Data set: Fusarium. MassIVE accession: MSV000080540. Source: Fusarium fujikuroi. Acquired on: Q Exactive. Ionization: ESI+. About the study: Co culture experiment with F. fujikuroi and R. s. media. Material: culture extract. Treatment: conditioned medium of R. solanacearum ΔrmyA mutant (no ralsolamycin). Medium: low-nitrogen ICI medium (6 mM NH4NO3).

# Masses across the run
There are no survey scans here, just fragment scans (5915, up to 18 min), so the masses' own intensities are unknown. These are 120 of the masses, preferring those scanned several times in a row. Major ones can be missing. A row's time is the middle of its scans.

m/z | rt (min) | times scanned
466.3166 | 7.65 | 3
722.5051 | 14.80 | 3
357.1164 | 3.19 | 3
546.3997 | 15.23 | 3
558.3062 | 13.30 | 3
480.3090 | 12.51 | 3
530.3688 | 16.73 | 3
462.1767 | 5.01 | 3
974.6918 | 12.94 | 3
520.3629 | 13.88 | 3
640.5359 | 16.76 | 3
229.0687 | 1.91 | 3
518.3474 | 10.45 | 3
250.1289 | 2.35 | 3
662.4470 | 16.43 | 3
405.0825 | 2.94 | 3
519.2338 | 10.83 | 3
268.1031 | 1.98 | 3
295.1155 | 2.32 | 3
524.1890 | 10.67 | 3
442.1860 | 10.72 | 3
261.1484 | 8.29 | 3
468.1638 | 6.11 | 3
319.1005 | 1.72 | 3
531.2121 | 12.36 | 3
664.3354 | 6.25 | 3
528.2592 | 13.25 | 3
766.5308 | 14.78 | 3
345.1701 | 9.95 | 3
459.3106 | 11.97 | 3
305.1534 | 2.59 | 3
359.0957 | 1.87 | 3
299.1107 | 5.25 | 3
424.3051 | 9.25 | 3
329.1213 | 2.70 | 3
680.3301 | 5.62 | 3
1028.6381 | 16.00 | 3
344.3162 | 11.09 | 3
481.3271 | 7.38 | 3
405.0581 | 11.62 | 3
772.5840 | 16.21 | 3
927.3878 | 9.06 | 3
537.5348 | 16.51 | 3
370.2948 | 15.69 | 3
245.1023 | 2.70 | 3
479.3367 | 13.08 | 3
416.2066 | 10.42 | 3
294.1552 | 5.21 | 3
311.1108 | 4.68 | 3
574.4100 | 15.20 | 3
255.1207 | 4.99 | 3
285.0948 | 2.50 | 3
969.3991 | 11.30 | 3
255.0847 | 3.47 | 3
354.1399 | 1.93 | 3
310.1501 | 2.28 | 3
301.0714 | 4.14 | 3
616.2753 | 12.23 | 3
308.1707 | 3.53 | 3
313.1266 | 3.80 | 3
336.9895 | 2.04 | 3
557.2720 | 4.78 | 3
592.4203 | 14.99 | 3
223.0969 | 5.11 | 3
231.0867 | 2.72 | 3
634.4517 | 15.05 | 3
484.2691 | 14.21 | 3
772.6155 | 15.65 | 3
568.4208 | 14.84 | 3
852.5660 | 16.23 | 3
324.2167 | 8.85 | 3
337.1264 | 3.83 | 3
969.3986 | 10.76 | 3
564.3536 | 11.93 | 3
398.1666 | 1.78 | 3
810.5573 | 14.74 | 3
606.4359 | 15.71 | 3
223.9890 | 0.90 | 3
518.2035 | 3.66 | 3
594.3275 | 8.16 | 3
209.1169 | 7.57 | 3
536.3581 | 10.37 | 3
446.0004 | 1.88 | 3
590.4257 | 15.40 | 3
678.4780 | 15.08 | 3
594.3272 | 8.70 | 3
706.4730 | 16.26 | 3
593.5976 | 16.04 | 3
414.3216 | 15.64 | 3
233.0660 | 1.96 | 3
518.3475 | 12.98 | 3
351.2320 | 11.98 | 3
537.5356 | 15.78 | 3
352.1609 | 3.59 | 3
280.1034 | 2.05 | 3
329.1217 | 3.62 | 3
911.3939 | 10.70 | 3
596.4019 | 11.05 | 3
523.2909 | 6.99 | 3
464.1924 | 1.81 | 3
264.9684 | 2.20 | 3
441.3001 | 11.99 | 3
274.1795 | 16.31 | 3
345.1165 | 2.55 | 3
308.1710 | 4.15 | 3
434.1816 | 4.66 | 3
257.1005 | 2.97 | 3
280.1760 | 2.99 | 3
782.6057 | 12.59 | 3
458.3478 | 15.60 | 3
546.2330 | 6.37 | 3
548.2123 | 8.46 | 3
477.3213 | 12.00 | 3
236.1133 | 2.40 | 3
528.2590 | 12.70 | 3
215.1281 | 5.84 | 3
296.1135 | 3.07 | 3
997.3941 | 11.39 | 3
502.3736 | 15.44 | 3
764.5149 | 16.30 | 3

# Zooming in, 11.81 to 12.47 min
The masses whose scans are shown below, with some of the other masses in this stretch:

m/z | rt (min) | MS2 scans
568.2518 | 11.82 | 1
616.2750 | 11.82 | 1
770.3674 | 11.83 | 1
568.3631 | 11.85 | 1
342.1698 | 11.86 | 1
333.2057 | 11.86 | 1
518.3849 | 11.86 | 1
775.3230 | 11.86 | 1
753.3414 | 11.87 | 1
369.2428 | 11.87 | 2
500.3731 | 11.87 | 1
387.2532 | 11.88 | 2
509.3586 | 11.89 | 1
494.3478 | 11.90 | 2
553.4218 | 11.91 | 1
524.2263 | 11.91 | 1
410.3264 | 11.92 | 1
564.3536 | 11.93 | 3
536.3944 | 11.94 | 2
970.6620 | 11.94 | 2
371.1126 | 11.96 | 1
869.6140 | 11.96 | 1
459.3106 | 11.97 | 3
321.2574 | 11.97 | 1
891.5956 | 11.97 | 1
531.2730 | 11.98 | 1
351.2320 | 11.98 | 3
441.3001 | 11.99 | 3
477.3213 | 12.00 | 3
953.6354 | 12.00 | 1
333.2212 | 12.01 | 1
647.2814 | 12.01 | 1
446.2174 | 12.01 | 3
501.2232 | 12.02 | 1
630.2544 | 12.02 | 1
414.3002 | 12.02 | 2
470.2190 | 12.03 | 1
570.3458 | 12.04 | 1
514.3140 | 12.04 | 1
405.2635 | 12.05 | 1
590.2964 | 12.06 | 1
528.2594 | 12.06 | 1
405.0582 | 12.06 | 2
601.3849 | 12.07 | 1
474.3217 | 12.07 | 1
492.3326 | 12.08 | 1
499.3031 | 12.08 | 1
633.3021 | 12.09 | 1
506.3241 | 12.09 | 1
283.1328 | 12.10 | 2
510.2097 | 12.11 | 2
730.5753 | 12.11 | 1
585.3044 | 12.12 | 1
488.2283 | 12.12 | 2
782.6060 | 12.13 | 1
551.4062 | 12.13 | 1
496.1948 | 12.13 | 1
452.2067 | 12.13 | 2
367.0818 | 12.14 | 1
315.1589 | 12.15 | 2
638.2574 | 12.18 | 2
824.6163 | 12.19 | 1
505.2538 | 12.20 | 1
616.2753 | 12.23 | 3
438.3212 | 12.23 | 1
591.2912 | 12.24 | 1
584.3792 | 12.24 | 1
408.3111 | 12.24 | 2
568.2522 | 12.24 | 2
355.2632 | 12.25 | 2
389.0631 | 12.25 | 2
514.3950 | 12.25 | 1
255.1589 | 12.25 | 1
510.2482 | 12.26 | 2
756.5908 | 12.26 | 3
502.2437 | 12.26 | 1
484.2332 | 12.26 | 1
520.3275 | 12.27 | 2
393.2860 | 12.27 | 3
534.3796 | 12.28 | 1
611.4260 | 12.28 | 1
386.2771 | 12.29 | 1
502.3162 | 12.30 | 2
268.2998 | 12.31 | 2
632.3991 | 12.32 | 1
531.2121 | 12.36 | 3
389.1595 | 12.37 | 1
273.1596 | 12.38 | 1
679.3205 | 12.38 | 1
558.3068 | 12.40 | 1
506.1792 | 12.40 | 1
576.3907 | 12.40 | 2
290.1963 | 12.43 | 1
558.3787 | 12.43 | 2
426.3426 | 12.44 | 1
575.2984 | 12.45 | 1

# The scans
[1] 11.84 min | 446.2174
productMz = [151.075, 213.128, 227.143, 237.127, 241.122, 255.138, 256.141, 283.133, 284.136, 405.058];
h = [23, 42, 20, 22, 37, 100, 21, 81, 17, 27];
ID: The ion is C24H32NO7+.
Peaks: 151.075: C9H11O2+; 213.128: C15H17O+; 227.143: C16H19O+; 237.127: C17H17O+; 255.138: C17H19O2+; 283.133: C18H19O3+

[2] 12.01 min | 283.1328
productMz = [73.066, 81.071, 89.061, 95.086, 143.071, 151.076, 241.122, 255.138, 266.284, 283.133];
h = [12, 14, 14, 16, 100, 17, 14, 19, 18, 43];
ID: The ion is C18H19O3+.
Peaks: 73.066: C4H9O+; 81.071: C6H9+; 95.086: C7H11+; 143.071: C7H11O3+; 151.076: C9H11O2+; 241.122: C16H17O2+ (loss of C2H2O); 283.133: C18H19O3+ precursor

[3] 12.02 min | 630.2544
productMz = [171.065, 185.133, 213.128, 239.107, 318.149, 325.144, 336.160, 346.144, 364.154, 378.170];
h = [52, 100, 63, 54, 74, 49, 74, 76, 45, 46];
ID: Ranked ion formulas (unconfirmed): C32H40NO12+, score 0.54. Under C32H40NO12+: assigned ions: 346.144 C22H20NO3+, 336.160 C21H22NO3+, 325.144 C20H21O4+, 318.149 C21H20NO2+, 239.107 C16H15O2+, 213.128 C15H17O+, 185.133 C14H17+, 171.065 C8H11O4+.

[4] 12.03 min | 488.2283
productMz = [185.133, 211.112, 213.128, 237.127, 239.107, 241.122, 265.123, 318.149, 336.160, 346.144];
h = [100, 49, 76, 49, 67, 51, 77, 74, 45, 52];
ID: Likely formula C26H33NO8 ([M+H]+, ion C26H34NO8+).
Peaks: 185.133: C14H17+; 211.112: C15H15O+; 213.128: C15H17O+; 237.127: C17H17O+; 239.107: C16H15O2+; 265.123: C18H17O2+; 336.160: C21H22NO3+

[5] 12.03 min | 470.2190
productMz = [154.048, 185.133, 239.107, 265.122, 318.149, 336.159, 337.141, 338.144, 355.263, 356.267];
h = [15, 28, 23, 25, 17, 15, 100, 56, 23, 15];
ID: Ion formula probably C26H32NO7+. This ion alone may not settle the call.

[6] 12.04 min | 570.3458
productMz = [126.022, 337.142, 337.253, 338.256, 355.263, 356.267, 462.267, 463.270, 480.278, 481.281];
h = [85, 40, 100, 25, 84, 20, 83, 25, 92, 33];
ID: Likely formula C30H51NO7S ([M+H]+, ion C30H52NO7S+). Class: Steroids and steroid derivatives.
Peaks: 126.022: C2H8NO3S+; 355.263: C24H35O2+; 480.278: C26H42NO5S+ (loss of C4H10O2)

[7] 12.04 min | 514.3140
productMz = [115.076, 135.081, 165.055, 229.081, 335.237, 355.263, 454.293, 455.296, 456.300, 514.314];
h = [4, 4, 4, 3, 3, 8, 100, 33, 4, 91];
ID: Likely formula C28H45NO6 ([M+Na]+, ion C28H45NNaO6+). Class: Steroids and steroid derivatives.
Peaks: 165.055: C9H9O3+; 454.293: C26H41NNaO4+ (loss of C2H4O2); 514.314: C28H45NNaO6+ precursor

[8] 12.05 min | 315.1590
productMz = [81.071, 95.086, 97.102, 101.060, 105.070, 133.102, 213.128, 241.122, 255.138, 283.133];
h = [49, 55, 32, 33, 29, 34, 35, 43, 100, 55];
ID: The ion is C19H23O4+.
Peaks: 81.071: C6H9+; 95.086: C7H11+; 97.102: C7H13+; 101.060: C5H9O2+; 105.070: C8H9+; 133.102: C10H13+; 213.128: C15H17O+; 241.122: C16H17O2+ (loss of C3H6O2); 255.138: C17H19O2+ (loss of C2H4O2); 283.133: C18H19O3+ (loss of CH4O)

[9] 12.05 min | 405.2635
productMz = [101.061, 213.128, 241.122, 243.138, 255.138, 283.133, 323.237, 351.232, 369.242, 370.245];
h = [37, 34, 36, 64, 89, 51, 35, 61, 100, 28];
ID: Likely formula C24H36O5 ([M+H]+, ion C24H37O5+). Class: Steroids and steroid derivatives.
Peaks: 101.061: C5H9O2+; 213.128: C15H17O+; 243.138: C16H19O2+; 323.237: C23H31O+; 351.232: C24H31O2+ (loss of 3 H2O); 369.242: C24H33O3+ (loss of 2 H2O)
Possible structures for C24H36O5 [M+H]+ (probability): 3alpha,12alpha-Dihydroxy-6-oxo-5beta-chol-7-en-24-oic Acid, CC(CCC(=O)O)C1CCC2C3=CC(=O)C4CC(O)CCC4(C)C3CC(O)C21C (0.06); 2beta,3beta-Dihydroxy-6-oxo-5alpha-chol-7-en-24-oic acid, CC(CCC(=O)O)C1CCC2C3=CC(=O)C4CC(O)C(O)CC4(C)C3CCC21C (0.06); 3alpha-Hydroxy-11,12-dioxo-5beta-cholan-24-oic Acid, CC(CCC(=O)O)C1CCC2C3CCC4CC(O)CCC4(C)C3C(=O)C(=O)C12C (0.04); not listed (0.84)

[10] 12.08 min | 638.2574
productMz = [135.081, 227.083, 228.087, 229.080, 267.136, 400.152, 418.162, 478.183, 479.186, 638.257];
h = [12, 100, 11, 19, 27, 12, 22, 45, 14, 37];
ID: Ion formula probably C32H41NNaO11+. This ion alone may not settle the call.
Peaks: 135.081: C9H11O+; 267.136: C16H20NaO2+; 400.152: C23H23NNaO4+; 418.162: C23H25NNaO5+; 638.257: C32H41NNaO11+ precursor

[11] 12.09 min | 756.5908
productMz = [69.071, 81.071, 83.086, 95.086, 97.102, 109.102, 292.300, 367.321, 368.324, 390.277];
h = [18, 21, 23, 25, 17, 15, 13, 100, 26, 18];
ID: Likely formula C43H82NO7P ([M+H]+, ion C43H83NO7P+). Class: Glycerophospholipids.
Peaks: 69.071: C5H9+; 81.071: C6H9+; 83.086: C6H11+; 95.086: C7H11+; 97.102: C7H13+; 109.102: C8H13+; 292.300: C20H38N+; 367.321: C23H43O3+; 390.277: C20H41NO4P+

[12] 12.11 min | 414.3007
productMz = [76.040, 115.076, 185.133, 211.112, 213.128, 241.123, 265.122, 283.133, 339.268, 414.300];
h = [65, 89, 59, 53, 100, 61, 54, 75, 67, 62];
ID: The ion is C26H40NO3+. May be an in-source fragment.
Peaks: 76.040: C2H6NO2+; 115.076: C6H11O2+; 185.133: C14H17+; 211.112: C15H15O+; 213.128: C15H17O+; 241.123: C16H17O2+; 339.268: C24H35O+ (loss of C2H5NO2); 414.300: C26H40NO3+ precursor

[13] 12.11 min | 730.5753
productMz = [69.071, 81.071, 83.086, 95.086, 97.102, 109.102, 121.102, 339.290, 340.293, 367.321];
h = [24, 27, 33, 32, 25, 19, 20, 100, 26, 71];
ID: The ion is C41H81NO7P+. Class: Glycerophospholipids.
Peaks: 69.071: C5H9+; 81.071: C6H9+; 83.086: C6H11+; 95.086: C7H11+; 97.102: C7H13+; 109.102: C8H13+; 121.102: C9H13+; 339.290: C21H39O3+; 367.321: C23H43O3+

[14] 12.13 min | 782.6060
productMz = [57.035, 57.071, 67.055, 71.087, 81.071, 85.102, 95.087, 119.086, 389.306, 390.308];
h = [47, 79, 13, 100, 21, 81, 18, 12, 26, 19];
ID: Ion formula probably C45H85NO7P+. Class: Glycerophospholipids.
Peaks: 57.035: C3H5O+; 57.071: C4H9+; 67.055: C5H7+; 71.087: C5H11+; 81.071: C6H9+; 85.102: C6H13+; 95.087: C7H11+; 119.086: C9H11+; 389.306: C25H41O3+

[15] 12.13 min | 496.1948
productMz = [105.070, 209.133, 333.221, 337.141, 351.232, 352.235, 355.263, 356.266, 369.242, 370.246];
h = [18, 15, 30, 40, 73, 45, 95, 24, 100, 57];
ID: Ion formula probably C25H31NNaO8+. This ion alone may not settle the call. Much of the strong signal is not assigned to this ion.

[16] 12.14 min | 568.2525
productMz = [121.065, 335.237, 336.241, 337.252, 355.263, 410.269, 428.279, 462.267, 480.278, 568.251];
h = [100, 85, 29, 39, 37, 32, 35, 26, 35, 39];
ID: Low-mass fragments fit 121.065 C8H9O+.

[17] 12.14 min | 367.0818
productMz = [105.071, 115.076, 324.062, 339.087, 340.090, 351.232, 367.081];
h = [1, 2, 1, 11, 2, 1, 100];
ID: Ion formula probably C20H15O7+.
Peaks: 105.071: C8H9+; 339.087: C19H15O6+ (loss of CO); 367.081: C20H15O7+ precursor

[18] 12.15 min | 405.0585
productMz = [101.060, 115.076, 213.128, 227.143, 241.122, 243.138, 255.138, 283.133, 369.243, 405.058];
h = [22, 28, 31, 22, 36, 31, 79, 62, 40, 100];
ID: Ion formula probably C20H14NaO8+. This scan alone may not settle the call. Much of the strong signal is not assigned to this ion.

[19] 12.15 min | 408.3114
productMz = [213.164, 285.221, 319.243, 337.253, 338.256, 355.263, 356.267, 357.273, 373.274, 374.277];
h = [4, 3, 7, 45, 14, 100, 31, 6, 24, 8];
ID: Tentatively 7alpha-hydroxy-3-oxo-5beta-cholan-24-oate, CC(CCC(=O)O)C1CCC2C3C(O)CC4CC(=O)CCC4(C)C3CCC12C or a related isomer (C24H38O4, [M+NH4]+). Class: Steroids and steroid derivatives.
Peaks: 213.164: C16H21+; 319.243: C24H31+; 337.253: C24H33O+; 355.263: C24H35O2+ (loss of 2 H2O + NH3); 373.274: C24H37O3+ (loss of H2O + NH3)
Possible structures for C24H38O4 [M+NH4]+ (probability): 7alpha-hydroxy-3-oxo-5beta-cholan-24-oate, CC(CCC(=O)O)C1CCC2C3C(O)CC4CC(=O)CCC4(C)C3CCC12C (0.41); 12alpha-hydroxy-3-oxo-5beta-cholan-24-oate, CC(CCC(=O)O)C1CCC2C3CCC4CC(=O)CCC4(C)C3CC(O)C12C (0.24); 3beta-Hydroxy-11-oxo-5beta-cholan-24-oic Acid, CC(CCC(=O)O)C1CCC2C3CCC4CC(O)CCC4(C)C3C(=O)CC12C (0.06); CC(CCC(=O)O)C1CCC2C3CC(=O)C4CC(O)CCC4(C)C3CCC12C (0.05); not listed (0.24)

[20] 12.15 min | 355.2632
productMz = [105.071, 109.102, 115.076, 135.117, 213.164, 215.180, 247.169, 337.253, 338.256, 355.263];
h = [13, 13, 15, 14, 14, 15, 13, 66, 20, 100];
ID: The ion is C24H35O2+. Class: Steroids and steroid derivatives. May be an in-source fragment.
Peaks: 105.071: C8H9+; 109.102: C8H13+; 115.076: C6H11O2+; 135.117: C10H15+; 213.164: C16H21+; 215.180: C16H23+; 247.169: C16H23O2+; 337.253: C24H33O+ (loss of H2O); 355.263: C24H35O2+ precursor

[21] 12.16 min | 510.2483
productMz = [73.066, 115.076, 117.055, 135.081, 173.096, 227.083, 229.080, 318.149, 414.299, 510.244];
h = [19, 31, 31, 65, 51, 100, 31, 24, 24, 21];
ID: Low-mass fragments fit 135.081 C9H11O+, 117.055 C5H9O3+, 115.076 C6H11O2+.

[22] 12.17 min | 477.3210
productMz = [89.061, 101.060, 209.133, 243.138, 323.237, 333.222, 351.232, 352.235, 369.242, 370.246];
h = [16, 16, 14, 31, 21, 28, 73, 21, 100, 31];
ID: Likely formula C28H44O6 ([M+H]+, ion C28H45O6+). Much of the strong signal is not assigned to this ion.

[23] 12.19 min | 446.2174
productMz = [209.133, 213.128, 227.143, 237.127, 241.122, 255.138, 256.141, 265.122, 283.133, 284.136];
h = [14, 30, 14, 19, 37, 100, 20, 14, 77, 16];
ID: The ion is C24H32NO7+.
Peaks: 209.133: C16H17+; 213.128: C15H17O+; 227.143: C16H19O+; 237.127: C17H17O+; 241.122: C16H17O2+; 255.138: C17H19O2+; 265.122: C18H17O2+; 283.133: C18H19O3+

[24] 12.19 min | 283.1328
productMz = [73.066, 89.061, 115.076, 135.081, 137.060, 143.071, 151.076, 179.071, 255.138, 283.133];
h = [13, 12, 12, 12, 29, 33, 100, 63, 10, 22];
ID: The ion is C18H19O3+.
Peaks: 73.066: C4H9O+; 115.076: C6H11O2+; 135.081: C9H11O+; 137.060: C8H9O2+; 143.071: C7H11O3+; 151.076: C9H11O2+; 179.071: C10H11O3+; 255.138: C17H19O2+ (loss of CO); 283.133: C18H19O3+ precursor

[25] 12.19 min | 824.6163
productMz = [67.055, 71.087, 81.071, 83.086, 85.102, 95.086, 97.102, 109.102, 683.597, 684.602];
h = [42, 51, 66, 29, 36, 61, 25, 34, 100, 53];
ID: Fragments are those of a phosphatidylethanolamine. Mass fits PE 42:4, C47H86NO8P, as [M+H]+.
Peaks: 67.055: C5H7+; 71.087: C5H11+; 81.071: C6H9+; 83.086: C6H11+; 85.102: C6H13+; 95.086: C7H11+; 97.102: C7H13+; 109.102: C8H13+; 683.597: C45H79O4+

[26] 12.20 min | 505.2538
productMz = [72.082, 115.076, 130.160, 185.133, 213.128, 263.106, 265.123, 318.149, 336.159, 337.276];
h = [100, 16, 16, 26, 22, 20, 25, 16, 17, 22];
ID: Ion formula probably C26H37N2O8+. This ion alone may not settle the call.
Peaks: 72.082: C4H10N+; 115.076: C6H11O2+; 130.160: C8H20N+; 185.133: C14H17+; 213.128: C15H17O+; 263.106: C18H15O2+; 265.123: C18H17O2+; 336.159: C18H24O6+•

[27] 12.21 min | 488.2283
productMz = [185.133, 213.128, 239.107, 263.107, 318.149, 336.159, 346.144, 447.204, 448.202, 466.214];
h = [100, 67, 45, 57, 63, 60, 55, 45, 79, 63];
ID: The ion is C26H34NO8+.
Peaks: 185.133: C14H17+; 213.128: C15H17O+; 239.107: C16H15O2+; 263.107: C18H15O2+; 336.159: C21H22NO3+; 346.144: C19H22O6+•; 447.204: C24H31O8+ (loss of C2H3N)

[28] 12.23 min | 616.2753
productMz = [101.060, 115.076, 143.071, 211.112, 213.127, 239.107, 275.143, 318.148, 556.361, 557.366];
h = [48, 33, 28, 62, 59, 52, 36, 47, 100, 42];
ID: Likely formula C32H41NO11 ([M+H]+, ion C32H42NO11+).
Peaks: 101.060: C5H9O2+; 115.076: C6H11O2+; 143.071: C7H11O3+; 211.112: C15H15O+; 213.127: C15H17O+; 239.107: C16H15O2+; 275.143: C20H19O+; 318.148: C18H22O5+•

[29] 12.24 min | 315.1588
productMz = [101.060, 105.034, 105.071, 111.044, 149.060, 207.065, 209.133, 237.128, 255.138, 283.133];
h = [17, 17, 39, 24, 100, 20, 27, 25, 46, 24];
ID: The ion is C19H23O4+.
Peaks: 101.060: C5H9O2+; 105.034: C7H5O+; 105.071: C8H9+; 111.044: C6H7O2+; 149.060: C9H9O2+; 207.065: C11H11O4+; 209.133: C16H17+; 237.128: C17H17O+ (loss of C2H6O3); 255.138: C17H19O2+ (loss of C2H4O2); 283.133: C18H19O3+ (loss of CH4O)

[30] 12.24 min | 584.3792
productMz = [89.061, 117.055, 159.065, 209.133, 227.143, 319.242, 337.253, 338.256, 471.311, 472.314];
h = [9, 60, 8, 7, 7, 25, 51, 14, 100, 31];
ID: Likely formula C31H50O9 ([M+NH4]+, ion C31H54NO9+). Class: Steroids and steroid derivatives.
Peaks: 117.055: C5H9O3+; 159.065: C7H11O4+; 209.133: C16H17+; 227.143: C16H19O+; 319.242: C24H31+; 471.311: C29H43O5+

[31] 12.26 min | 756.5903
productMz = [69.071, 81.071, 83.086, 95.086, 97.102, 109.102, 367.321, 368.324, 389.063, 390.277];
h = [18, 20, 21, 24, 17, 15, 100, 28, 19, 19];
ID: Likely formula C43H82NO7P ([M+H]+, ion C43H83NO7P+). Class: Glycerophospholipids.
Peaks: 69.071: C5H9+; 81.071: C6H9+; 83.086: C6H11+; 95.086: C7H11+; 97.102: C7H13+; 109.102: C8H13+; 367.321: C23H43O3+; 390.277: C20H41NO4P+

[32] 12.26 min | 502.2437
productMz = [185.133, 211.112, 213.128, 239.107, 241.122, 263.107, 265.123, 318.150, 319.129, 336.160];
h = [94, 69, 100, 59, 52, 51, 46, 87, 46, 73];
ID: Likely formula C27H35NO8 ([M+H]+, ion C27H36NO8+).
Peaks: 185.133: C14H17+; 211.112: C15H15O+; 213.128: C15H17O+; 239.107: C16H15O2+; 241.122: C16H17O2+; 263.107: C18H15O2+; 265.123: C18H17O2+; 336.160: C21H22NO3+

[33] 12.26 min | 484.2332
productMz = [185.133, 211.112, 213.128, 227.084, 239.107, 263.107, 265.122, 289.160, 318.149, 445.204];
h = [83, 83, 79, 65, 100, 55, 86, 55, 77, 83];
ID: The ion is C27H34NO7+. This ion alone may not settle the call.
Peaks: 185.133: C14H17+; 211.112: C15H15O+; 213.128: C15H17O+; 239.107: C16H15O2+; 263.107: C18H15O2+; 265.122: C18H17O2+; 289.160: C21H21O+; 318.149: C21H20NO2+

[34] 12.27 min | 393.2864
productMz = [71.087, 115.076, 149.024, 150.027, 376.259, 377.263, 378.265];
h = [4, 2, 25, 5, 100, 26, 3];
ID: Ion formula probably C21H37N4O3+.
Peaks: 71.087: C5H11+; 149.024: C8H5O3+; 376.259: C21H34N3O3+ (loss of NH3)
Possible structures for C21H33N3O3 [M+NH4]+ (probability): CC(C)(C)C(=O)Nc1cc(NC(=O)C(C)(C)C)cc(NC(=O)C(C)(C)C)c1 (0.25); not listed (0.75)

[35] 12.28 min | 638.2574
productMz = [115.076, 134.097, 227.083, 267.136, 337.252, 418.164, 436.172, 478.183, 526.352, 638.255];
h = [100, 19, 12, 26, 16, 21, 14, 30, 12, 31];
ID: Appears at about the same time as scan 28, and together they fit one molecule, C32H41NO11, as [M+H]+ there and [M+Na]+ here. That would make the ion C32H41NNaO11+.
Peaks: 115.076: C6H11O2+; 134.097: C9H12N+; 267.136: C16H20NaO2+; 337.252: C22H34NaO+; 418.164: C23H25NNaO5+; 436.172: C20H29NaO9+•; 638.255: C32H41NNaO11+ precursor

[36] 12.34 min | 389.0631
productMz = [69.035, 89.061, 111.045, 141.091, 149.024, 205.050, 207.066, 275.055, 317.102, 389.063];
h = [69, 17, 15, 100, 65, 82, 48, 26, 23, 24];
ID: Likely formula C17H18O8 ([M+K]+, ion C17H18KO8+).
Peaks: 69.035: C4H5O+; 89.061: C4H9O2+; 111.045: C6H7O2+; 141.091: C8H13O2+; 149.024: C8H5O3+; 205.050: C11H9O4+; 207.066: C11H11O4+; 275.055: C14H11O6+; 389.063: C17H18KO8+ precursor

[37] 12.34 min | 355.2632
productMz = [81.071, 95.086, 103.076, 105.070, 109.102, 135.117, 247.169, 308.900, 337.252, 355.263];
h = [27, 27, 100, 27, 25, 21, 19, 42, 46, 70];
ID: The ion is C24H35O2+. Class: Steroids and steroid derivatives. May be an in-source fragment.
Peaks: 81.071: C6H9+; 95.086: C7H11+; 103.076: C5H11O2+; 105.070: C8H9+; 109.102: C8H13+; 135.117: C10H15+; 247.169: C16H23O2+; 355.263: C24H35O2+ precursor

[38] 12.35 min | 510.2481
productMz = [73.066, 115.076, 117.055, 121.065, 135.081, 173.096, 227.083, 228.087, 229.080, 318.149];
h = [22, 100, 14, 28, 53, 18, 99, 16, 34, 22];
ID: Low-mass fragments fit 135.081 C9H11O+, 121.065 C8H9O+, 117.055 C5H9O3+, 115.076 C6H11O2+.

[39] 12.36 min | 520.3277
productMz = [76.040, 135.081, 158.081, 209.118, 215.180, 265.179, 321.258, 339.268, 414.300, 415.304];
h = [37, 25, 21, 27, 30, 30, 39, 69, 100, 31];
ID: Likely formula C29H45NO7 ([M+H]+, ion C29H46NO7+).
Peaks: 76.040: C2H6NO2+; 135.081: C9H11O+; 158.081: C7H12NO3+; 209.118: C12H17O3+; 215.180: C16H23+; 321.258: C24H33+; 339.268: C24H35O+; 414.300: C26H40NO3+
Possible structures for C29H45NO7 [M+H]+ (probability): CC(=O)C(=O)OC1CCC2(C)C(CCC3C2CC(O)C2(C)C(C(C)CCC(=O)NCC(=O)O)CCC32)C1 (in silico) (0.10); not listed (0.90)

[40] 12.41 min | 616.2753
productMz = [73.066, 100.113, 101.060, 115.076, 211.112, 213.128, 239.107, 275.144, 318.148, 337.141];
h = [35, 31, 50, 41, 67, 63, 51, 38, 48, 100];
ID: Likely formula C32H41NO11 ([M+H]+, ion C32H42NO11+).
Peaks: 73.066: C4H9O+; 100.113: C6H14N+; 101.060: C5H9O2+; 115.076: C6H11O2+; 211.112: C15H15O+; 213.128: C15H17O+; 239.107: C16H15O2+; 275.144: C20H19O+; 318.148: C18H22O5+•

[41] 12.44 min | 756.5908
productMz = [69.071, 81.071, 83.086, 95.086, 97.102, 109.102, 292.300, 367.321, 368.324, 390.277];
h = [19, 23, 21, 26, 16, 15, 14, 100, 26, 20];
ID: Likely formula C43H82NO7P ([M+H]+, ion C43H83NO7P+). Class: Glycerophospholipids.
Peaks: 69.071: C5H9+; 81.071: C6H9+; 83.086: C6H11+; 95.086: C7H11+; 97.102: C7H13+; 109.102: C8H13+; 292.300: C20H38N+; 367.321: C23H43O3+; 390.277: C20H41NO4P+

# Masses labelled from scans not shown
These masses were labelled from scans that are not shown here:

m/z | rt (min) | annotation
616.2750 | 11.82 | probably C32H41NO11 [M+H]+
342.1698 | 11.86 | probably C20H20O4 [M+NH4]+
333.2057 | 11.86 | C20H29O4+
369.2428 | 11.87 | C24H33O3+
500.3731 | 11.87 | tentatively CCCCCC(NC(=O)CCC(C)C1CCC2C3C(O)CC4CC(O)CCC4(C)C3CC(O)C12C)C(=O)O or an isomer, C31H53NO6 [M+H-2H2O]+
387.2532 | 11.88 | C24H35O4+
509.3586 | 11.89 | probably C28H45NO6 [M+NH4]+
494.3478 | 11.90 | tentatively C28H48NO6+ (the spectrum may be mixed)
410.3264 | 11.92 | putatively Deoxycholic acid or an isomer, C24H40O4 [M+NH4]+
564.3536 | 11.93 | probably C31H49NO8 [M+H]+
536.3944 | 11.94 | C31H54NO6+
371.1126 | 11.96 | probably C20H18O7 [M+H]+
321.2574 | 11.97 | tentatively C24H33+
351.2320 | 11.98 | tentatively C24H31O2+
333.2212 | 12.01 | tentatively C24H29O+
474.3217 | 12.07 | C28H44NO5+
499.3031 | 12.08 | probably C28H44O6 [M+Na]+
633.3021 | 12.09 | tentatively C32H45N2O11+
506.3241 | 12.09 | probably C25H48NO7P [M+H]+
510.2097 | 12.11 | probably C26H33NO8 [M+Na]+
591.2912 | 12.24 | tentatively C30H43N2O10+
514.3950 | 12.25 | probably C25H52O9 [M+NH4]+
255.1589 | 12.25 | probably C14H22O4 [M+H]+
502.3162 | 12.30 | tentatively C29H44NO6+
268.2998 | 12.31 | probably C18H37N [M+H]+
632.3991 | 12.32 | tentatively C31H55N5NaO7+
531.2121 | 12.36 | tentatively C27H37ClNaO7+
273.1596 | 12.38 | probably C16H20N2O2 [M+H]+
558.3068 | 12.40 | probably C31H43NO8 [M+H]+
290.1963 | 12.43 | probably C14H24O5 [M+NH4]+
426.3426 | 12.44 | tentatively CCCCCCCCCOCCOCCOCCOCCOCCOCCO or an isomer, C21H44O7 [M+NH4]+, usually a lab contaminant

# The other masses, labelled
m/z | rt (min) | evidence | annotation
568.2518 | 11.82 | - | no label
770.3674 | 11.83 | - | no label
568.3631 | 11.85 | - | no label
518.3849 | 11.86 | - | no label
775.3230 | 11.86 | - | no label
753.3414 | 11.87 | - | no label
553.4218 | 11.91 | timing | probably [M+NH4]+ of the molecule that gives 500.3731 (C31H53NO6)
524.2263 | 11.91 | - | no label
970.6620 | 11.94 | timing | probably [2M+NH4]+ of the molecule that gives 477.3213 (C28H44O6)
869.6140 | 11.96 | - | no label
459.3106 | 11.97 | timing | probably [M+H-H2O]+ of the molecule that gives 477.3213 (C28H44O6)
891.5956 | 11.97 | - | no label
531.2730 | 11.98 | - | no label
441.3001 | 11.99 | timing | probably [M+H-2H2O]+ of the molecule that gives 477.3213 (C28H44O6)
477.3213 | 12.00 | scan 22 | probably C28H44O6 [M+H]+ (the spectrum may be mixed)
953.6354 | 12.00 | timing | probably [2M+H]+ of the molecule that gives 477.3213 (C28H44O6)
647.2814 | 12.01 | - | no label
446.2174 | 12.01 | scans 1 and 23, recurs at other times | C24H32NO7+ (perhaps background, or a peak's tail)
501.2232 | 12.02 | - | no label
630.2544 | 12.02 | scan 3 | no label
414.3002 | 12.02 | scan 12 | C26H40NO3+
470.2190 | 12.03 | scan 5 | tentatively C26H32NO7+
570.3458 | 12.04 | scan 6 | probably C30H51NO7S [M+H]+
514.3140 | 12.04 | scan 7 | probably C28H45NO6 [M+Na]+
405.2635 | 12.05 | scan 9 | probably C24H36O5 [M+H]+
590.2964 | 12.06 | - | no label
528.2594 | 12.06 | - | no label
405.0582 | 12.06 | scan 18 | tentatively C20H14NaO8+ (the spectrum may be mixed)
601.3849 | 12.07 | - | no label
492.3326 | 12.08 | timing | probably [M+H]+ of the molecule that gives 514.3140 (C28H45NO6)
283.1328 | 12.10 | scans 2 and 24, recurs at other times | C18H19O3+ (perhaps background, or a peak's tail)
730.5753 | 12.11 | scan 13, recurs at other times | C41H81NO7P+ (perhaps background, or a peak's tail)
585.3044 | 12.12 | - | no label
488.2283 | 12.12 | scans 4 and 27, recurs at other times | probably C26H33NO8 [M+H]+ (perhaps background, or a peak's tail)
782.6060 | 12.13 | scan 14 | tentatively C45H85NO7P+
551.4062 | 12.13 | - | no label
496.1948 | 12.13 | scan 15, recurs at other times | tentatively C25H31NNaO8+ (the spectrum may be mixed) (perhaps background, or a peak's tail)
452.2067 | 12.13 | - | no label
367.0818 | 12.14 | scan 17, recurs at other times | tentatively C20H15O7+ (perhaps background, or a peak's tail)
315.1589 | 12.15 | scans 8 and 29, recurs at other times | C19H23O4+ (perhaps background, or a peak's tail)
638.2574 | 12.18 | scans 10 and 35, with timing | probably [M+Na]+ of the molecule that gives 616.2753 (C32H41NO11)
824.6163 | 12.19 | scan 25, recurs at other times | PE 42:4, C47H86NO8P [M+H]+ (perhaps background, or a peak's tail)
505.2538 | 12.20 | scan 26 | tentatively C26H37N2O8+
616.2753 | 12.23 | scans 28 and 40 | probably C32H41NO11 [M+H]+
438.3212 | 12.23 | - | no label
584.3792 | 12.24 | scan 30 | probably C31H50O9 [M+NH4]+
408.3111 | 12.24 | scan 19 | tentatively 7alpha-hydroxy-3-oxo-5beta-cholan-24-oate or an isomer, C24H38O4 [M+NH4]+
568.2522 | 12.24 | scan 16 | no label
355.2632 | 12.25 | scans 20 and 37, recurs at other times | C24H35O2+ (perhaps background, or a peak's tail)
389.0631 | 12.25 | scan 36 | probably C17H18O8 [M+K]+
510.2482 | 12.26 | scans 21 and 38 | no label
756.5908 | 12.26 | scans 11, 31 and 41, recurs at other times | probably C43H82NO7P [M+H]+ (perhaps background, or a peak's tail)
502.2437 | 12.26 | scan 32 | probably C27H35NO8 [M+H]+
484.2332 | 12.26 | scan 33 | probably C27H34NO7+
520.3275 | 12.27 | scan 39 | probably C29H45NO7 [M+H]+
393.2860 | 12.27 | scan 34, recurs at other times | tentatively C21H37N4O3+ (perhaps background, or a peak's tail)
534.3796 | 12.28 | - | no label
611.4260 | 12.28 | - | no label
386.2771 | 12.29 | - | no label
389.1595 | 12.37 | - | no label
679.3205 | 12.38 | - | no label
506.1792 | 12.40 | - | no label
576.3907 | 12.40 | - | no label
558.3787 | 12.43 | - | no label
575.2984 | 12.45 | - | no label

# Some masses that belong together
- At 11.87 min, 2 masses probably come from one molecule, tentatively CCCCCC(NC(=O)CCC(C)C1CCC2C3C(O)CC4CC(O)CCC4(C)C3CC(O)C12C)C(=O)O or an isomer (C31H53NO6): 500.3731 [M+H-2H2O]+ and 553.4218 [M+NH4]+.
- At 12.00 min, 5 masses probably come from one molecule, C28H44O6: 477.3213 [M+H]+, 459.3106 [M+H-H2O]+, 441.3001 [M+H-2H2O]+, 953.6354 [2M+H]+ and 970.6620 [2M+NH4]+.
- At 12.04 min, 2 masses probably come from one molecule, C28H45NO6: 514.3140 [M+Na]+ and 492.3326 [M+H]+.
- At 12.23 min, 2 masses probably come from one molecule, C32H41NO11: 616.2753 [M+H]+ and 638.2574 [M+Na]+.